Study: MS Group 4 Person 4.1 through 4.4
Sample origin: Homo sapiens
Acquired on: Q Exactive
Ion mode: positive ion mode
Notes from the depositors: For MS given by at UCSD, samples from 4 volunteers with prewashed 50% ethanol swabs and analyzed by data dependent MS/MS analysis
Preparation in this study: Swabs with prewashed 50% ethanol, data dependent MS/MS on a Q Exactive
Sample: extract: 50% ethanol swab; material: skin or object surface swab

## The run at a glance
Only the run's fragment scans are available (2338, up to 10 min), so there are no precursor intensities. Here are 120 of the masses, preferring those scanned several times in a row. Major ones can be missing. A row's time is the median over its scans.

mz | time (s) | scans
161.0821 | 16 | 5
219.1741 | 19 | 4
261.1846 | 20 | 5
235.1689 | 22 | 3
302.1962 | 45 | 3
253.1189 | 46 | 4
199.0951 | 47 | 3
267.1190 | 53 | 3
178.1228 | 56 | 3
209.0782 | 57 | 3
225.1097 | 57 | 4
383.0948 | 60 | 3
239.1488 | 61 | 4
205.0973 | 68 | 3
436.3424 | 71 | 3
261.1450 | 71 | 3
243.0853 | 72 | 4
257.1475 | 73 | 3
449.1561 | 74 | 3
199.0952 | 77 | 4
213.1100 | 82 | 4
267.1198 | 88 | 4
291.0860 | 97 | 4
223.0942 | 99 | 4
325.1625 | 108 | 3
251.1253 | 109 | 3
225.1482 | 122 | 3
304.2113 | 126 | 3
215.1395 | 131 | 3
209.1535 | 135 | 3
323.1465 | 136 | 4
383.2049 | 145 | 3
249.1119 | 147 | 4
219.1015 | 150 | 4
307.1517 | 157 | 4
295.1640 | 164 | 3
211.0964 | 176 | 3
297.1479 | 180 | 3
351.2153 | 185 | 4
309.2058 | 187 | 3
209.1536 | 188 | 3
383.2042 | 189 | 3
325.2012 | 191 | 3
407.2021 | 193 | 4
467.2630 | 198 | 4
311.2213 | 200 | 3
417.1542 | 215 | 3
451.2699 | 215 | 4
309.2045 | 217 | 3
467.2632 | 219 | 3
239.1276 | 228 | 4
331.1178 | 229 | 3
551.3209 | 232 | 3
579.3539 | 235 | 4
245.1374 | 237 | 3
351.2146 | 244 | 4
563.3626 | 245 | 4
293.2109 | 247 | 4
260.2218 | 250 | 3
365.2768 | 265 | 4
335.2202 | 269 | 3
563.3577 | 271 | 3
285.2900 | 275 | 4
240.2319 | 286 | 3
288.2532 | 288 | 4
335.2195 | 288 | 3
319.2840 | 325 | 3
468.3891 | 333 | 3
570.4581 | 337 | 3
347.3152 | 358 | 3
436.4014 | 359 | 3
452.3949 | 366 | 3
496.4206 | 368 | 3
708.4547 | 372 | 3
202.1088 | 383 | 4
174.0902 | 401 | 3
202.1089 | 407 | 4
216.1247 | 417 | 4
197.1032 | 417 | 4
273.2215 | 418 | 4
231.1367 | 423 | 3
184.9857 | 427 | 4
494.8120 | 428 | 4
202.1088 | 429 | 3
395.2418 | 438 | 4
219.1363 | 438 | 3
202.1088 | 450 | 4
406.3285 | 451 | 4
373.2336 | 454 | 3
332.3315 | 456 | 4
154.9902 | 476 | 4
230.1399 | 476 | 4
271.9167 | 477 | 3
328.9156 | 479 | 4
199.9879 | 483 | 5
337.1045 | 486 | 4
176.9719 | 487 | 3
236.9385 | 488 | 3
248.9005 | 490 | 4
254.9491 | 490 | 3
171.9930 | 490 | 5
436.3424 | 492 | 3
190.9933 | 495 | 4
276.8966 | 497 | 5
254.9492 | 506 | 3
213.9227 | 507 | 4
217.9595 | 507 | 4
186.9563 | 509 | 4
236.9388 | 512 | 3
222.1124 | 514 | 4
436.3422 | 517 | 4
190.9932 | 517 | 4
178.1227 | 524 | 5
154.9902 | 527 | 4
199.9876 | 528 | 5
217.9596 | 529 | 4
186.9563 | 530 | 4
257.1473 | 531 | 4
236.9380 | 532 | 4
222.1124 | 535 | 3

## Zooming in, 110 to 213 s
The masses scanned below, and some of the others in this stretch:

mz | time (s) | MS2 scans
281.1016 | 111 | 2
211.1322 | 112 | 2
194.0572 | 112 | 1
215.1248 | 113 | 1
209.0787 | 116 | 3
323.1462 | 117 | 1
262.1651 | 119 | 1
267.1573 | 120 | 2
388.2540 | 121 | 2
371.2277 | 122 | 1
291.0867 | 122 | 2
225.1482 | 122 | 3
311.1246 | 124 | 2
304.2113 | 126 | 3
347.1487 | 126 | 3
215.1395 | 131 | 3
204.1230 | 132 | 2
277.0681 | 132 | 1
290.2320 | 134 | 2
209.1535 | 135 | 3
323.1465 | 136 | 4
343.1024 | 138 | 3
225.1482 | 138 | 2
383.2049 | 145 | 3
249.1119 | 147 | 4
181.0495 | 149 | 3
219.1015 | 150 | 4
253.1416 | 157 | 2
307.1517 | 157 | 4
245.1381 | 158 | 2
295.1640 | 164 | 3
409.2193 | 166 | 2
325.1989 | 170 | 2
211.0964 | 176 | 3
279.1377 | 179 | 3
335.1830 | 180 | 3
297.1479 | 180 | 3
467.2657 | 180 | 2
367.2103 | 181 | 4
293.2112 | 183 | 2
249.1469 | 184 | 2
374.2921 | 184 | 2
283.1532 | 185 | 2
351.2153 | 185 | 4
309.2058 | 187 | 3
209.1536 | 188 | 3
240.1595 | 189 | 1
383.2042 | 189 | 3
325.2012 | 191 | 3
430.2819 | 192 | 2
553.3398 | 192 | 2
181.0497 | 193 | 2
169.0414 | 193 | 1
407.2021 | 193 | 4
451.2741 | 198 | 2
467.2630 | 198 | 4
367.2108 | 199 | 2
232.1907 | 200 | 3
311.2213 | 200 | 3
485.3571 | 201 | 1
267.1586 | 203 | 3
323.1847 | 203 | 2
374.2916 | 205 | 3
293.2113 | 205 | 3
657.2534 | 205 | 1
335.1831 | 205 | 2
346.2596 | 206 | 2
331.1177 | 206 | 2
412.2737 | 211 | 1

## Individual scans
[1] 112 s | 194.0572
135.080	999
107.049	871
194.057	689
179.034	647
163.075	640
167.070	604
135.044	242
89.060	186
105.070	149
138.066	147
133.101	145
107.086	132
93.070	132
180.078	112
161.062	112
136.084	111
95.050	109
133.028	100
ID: Low-mass fragments fit 138.066 C6H8N3O+, 95.050 C6H7O+, 89.060 C4H9O2+. Possible markers: 89.060 (polyethylene glycol unit).

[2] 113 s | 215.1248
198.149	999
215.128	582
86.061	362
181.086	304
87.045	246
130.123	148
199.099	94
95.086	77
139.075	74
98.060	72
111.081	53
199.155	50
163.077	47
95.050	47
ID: Unassigned.

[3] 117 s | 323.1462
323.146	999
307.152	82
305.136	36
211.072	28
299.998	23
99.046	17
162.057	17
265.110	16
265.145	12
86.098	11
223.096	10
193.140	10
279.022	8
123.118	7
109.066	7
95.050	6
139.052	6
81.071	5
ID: Mass differences fit H2O to 305.136.

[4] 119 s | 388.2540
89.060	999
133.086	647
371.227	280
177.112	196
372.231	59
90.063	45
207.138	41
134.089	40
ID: Mass differences fit NH3 to 371.227. Peaks explained: 371.227 C16H35O9+, 133.086 C6H13O3+, 89.060 C4H9O2+. Likely Octaethylene glycol, OCCOCCOCCOCCOCCOCCOCCOCCO (C16H34O9, [M+NH4]+). Likely class: Organooxygen compounds.
Structure candidates for C16H34O9 [M+NH4]+, most likely first: Octaethylene glycol, OCCOCCOCCOCCOCCOCCOCCOCCO (89%) | none of these (11%)

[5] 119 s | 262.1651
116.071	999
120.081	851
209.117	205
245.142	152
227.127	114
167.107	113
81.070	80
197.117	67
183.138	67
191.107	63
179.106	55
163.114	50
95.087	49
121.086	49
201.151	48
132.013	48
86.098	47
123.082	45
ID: Mass differences fit H2O + NH3 to 227.127. Assigned ions: 227.127 C12H19O4+, 209.117 C12H17O3+, 120.081 C8H10N+, 116.071 C5H10NO2+. Best ion formula, uncertain: C12H24NO5+.

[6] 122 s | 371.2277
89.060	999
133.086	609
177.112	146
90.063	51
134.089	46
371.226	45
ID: Appears at about the same time as scan 4, and the two masses fit one molecule, C16H34O9, as [M+NH4]+ there and [M+H]+ here. Fragments: 177.112 C8H17O4+, 133.086 C6H13O3+, 89.060 C4H9O2+. Best structure, with high confidence: Octaethylene glycol, OCCOCCOCCOCCOCCOCCOCCOCCO (C16H34O9, [M+H]+). Likely class: Organooxygen compounds.
Structure candidates for C16H34O9 [M+H]+, most likely first: Octaethylene glycol, OCCOCCOCCOCCOCCOCCOCCOCCO (92%) | none of these (8%)

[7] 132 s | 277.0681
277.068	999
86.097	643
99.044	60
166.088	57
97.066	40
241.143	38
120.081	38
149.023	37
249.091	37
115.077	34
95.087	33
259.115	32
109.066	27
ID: Low-mass fragments fit 99.044 C5H7O2+.

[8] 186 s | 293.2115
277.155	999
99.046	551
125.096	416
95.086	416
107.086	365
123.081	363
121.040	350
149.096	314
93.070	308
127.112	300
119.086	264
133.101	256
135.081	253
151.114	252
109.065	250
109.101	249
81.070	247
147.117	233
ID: Composition C18H29O3+; not identified further.

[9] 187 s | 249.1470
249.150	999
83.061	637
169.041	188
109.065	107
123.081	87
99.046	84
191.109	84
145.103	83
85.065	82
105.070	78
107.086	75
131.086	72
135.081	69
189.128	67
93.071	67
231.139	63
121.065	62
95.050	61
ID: Low-mass fragments fit 123.081 C8H11O+, 109.065 C7H9O+, 105.070 C8H9+, 85.065 C5H9O+, 83.061 C4H7N2+.

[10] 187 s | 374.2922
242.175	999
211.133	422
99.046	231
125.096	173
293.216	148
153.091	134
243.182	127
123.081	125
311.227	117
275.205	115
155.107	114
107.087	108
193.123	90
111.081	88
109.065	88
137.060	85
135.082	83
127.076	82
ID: Low-mass fragments fit 155.107 C9H15O2+, 125.096 C8H13O+, 123.081 C8H11O+, 111.081 C7H11O+, 109.065 C7H9O+.

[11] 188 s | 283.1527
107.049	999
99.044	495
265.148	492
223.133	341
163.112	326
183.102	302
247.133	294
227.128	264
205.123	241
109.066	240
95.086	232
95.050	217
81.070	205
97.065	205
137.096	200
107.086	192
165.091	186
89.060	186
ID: Mass differences fit 2 H2O to 247.133, C2H4O2 to 223.133, C6H10O4 to 137.096. Low-mass fragments fit 163.112 C11H15O+, 107.049 C7H7O+, 99.044 C5H7O2+, 95.086 C7H11+, 95.050 C6H7O+.

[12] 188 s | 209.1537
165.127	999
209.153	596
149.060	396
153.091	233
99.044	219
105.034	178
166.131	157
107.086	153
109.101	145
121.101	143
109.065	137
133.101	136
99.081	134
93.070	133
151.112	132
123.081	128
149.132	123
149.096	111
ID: Mass differences fit C4H8 to 153.091, C2H4O2 to 149.132. C13H21O2+; most likely C13H20O2 as [M+H]+. No structure assigned.

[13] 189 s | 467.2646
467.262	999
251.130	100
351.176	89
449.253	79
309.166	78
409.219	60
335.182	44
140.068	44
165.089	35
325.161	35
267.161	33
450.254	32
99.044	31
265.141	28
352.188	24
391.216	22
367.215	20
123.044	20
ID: Low-mass fragments fit 123.044 C7H7O2+, 99.044 C5H7O2+.

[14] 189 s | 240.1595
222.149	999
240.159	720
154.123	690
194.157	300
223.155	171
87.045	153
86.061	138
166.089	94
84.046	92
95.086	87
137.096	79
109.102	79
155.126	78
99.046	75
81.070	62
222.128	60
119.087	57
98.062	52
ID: Mass differences fit H2O to 222.149. Assigned product ions: 222.149 C13H20NO2+, 154.123 C9H16NO+. C13H22NO3+; most likely C13H21NO3 as [M+H]+. No structure assigned.

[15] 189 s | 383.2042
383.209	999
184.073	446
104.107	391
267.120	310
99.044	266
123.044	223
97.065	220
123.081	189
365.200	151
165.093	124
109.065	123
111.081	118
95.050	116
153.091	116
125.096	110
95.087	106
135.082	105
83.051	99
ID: Low-mass fragments fit 123.081 C8H11O+, 109.065 C7H9O+, 104.107 C5H14NO+, 99.044 C5H7O2+, 97.065 C6H9O+. Possible markers: 104.107 (choline).

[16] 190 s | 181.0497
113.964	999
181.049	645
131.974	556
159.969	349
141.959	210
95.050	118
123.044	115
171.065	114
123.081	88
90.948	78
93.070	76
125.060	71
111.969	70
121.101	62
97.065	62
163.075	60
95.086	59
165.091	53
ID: Mass differences fit C3H2O3 to 95.050. Fragment formulas: 125.060 C7H9O2+, 123.044 C7H7O2+, 97.065 C6H9O+, 95.050 C6H7O+, 93.070 C7H9+. Composition C9H9O4+; not identified further. Some main peaks are unassigned, so the spectrum may be mixed.

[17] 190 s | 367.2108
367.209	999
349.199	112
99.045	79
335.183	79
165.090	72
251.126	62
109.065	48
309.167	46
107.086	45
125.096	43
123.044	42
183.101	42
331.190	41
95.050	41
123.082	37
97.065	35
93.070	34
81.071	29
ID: Mass differences fit 2 H2O to 331.190. Low-mass fragments fit 125.096 C8H13O+, 123.044 C7H7O2+, 109.065 C7H9O+, 107.086 C8H11+, 99.045 C5H7O2+.

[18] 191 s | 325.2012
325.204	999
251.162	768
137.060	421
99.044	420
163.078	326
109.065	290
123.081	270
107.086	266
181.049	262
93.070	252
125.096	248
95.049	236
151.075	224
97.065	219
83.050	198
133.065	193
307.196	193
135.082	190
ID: Low-mass fragments fit 123.081 C8H11O+, 109.065 C7H9O+, 107.086 C8H11+, 99.044 C5H7O2+, 93.070 C7H9+.

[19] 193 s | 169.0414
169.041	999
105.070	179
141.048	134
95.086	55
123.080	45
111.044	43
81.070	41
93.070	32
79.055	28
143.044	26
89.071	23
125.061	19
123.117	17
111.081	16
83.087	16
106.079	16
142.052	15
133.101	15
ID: Low-mass fragments fit 105.070 C8H9+, 93.070 C7H9+, 81.070 C6H9+, 79.055 C6H7+.

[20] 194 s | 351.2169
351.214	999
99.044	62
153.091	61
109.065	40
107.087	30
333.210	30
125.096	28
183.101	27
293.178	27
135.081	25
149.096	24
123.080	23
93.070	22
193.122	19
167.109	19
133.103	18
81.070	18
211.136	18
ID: Low-mass fragments fit 149.096 C10H13O+, 135.081 C9H11O+, 125.096 C8H13O+, 109.065 C7H9O+, 99.044 C5H7O2+.

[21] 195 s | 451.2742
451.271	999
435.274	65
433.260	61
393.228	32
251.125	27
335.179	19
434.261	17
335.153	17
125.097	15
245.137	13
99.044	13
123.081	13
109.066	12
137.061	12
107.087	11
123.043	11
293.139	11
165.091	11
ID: Low-mass fragments fit 165.091 C10H13O2+, 125.097 C8H13O+, 99.044 C5H7O2+.

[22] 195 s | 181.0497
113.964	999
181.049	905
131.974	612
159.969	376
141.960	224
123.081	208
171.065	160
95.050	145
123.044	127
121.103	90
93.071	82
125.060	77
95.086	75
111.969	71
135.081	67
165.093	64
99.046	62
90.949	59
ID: Mass differences fit C3H2O3 to 95.050. Assigned ions: 125.060 C7H9O2+, 123.044 C7H7O2+, 95.050 C6H7O+. Composition C9H9O4+; not identified further. Some main peaks are unassigned, so the spectrum may be mixed.

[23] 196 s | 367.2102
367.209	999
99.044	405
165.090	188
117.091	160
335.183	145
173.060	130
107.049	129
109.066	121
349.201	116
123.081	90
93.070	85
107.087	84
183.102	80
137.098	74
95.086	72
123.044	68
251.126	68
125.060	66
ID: Mass differences fit H2O to 349.201. Low-mass fragments fit 123.081 C8H11O+, 117.091 C6H13O2+, 107.049 C7H7O+, 99.044 C5H7O2+, 93.070 C7H9+.

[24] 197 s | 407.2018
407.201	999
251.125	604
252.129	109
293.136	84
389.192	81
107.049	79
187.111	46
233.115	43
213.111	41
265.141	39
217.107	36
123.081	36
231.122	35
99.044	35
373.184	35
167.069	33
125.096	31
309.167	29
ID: Mass differences fit H2O to 389.192. Low-mass fragments fit 125.096 C8H13O+, 123.081 C8H11O+, 107.049 C7H7O+, 99.044 C5H7O2+.

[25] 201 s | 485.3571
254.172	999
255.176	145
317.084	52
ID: [2M+Na]+ of C12H25NO3; best candidate, uncertain: N,N-bis(2-hydroxyethyl)octanamide, CCCCCCCC(=O)N(CCO)CCO. Likely class: Fatty Acyls. Another ion of the same compound would help confirm this.

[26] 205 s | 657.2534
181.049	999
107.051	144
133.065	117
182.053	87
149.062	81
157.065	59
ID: Composition C34H41O13+; not identified further. A better scan would help confirm this.

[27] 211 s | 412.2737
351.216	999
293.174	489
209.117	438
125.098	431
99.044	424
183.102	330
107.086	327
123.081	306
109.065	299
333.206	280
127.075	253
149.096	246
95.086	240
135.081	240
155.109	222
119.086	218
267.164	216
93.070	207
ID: Low-mass fragments fit 127.075 C7H11O2+, 123.081 C8H11O+, 109.065 C7H9O+, 107.086 C8H11+, 99.044 C5H7O2+.

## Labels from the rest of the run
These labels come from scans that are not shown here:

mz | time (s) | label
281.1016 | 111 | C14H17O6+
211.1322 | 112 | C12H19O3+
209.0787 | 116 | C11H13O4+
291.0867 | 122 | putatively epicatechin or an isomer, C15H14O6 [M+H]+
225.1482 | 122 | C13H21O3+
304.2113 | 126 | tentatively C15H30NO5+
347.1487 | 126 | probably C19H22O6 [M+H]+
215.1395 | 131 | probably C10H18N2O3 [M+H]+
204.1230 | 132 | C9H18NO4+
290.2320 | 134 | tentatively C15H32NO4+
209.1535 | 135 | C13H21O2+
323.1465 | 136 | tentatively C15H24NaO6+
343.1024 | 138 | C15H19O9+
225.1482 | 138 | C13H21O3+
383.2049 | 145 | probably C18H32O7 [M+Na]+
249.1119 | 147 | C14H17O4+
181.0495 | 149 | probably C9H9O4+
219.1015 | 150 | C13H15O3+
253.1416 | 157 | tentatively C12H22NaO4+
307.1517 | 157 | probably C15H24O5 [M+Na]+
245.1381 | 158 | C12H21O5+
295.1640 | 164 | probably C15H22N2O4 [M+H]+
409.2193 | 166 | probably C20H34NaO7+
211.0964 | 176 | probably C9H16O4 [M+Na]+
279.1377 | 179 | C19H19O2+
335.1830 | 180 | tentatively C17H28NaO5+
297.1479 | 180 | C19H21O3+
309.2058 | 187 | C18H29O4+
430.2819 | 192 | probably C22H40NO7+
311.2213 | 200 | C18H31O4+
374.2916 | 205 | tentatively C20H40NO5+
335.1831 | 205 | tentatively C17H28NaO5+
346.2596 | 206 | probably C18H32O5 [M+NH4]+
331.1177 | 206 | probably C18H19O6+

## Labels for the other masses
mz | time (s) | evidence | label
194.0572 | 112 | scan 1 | unlabelled
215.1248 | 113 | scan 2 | unlabelled
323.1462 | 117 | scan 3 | unlabelled
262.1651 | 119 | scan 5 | tentatively C12H24NO5+
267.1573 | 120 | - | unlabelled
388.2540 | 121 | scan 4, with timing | probably [M+NH4]+ of the molecule that gives 371.2277 (Octaethylene glycol), usually a lab contaminant
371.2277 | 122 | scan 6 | Octaethylene glycol, C16H34O9 [M+H]+, usually a lab contaminant
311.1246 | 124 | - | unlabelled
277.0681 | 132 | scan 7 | unlabelled
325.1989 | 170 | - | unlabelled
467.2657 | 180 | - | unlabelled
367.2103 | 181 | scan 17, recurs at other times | unlabelled (perhaps background, or a peak's tail)
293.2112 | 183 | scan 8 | C18H29O3+
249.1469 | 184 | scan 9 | unlabelled
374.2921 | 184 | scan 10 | unlabelled
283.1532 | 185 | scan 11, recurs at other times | unlabelled (perhaps background, or a peak's tail)
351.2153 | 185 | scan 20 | unlabelled
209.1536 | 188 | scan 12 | probably C13H20O2 [M+H]+
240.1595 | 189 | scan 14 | probably C13H21NO3 [M+H]+
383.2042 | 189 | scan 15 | unlabelled
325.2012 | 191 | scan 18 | unlabelled
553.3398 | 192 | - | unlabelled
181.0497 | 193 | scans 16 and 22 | probably C9H9O4+ (the spectrum may be mixed)
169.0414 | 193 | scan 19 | unlabelled
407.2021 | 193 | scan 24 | unlabelled
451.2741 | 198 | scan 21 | unlabelled
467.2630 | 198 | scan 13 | unlabelled
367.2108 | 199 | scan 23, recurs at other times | unlabelled (perhaps background, or a peak's tail)
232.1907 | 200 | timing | probably [M+H]+ of the molecule that gives 485.3571 (tentatively N,N-bis(2-hydroxyethyl)octanamide), usually a lab contaminant
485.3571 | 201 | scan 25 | tentatively N,N-bis(2-hydroxyethyl)octanamide, C12H25NO3 [2M+Na]+, usually a lab contaminant
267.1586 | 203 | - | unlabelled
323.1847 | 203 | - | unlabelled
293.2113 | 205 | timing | probably [M+H-2H2O]+ of the molecule that gives 346.2596 (C18H32O5)
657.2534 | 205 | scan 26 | probably C34H41O13+
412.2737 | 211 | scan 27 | unlabelled

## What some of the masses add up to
- At 122 s, 2 masses probably come from one molecule, Octaethylene glycol (C16H34O9), usually a lab contaminant: 371.2277 [M+H]+ and 388.2540 [M+NH4]+.
- At 201 s, 2 masses probably come from one molecule, tentatively N,N-bis(2-hydroxyethyl)octanamide (C12H25NO3), usually a lab contaminant: 485.3571 [2M+Na]+ and 232.1907 [M+H]+.
- At 206 s, 2 masses probably come from one molecule, C18H32O5: 346.2596 [M+NH4]+ and 293.2113 [M+H-2H2O]+.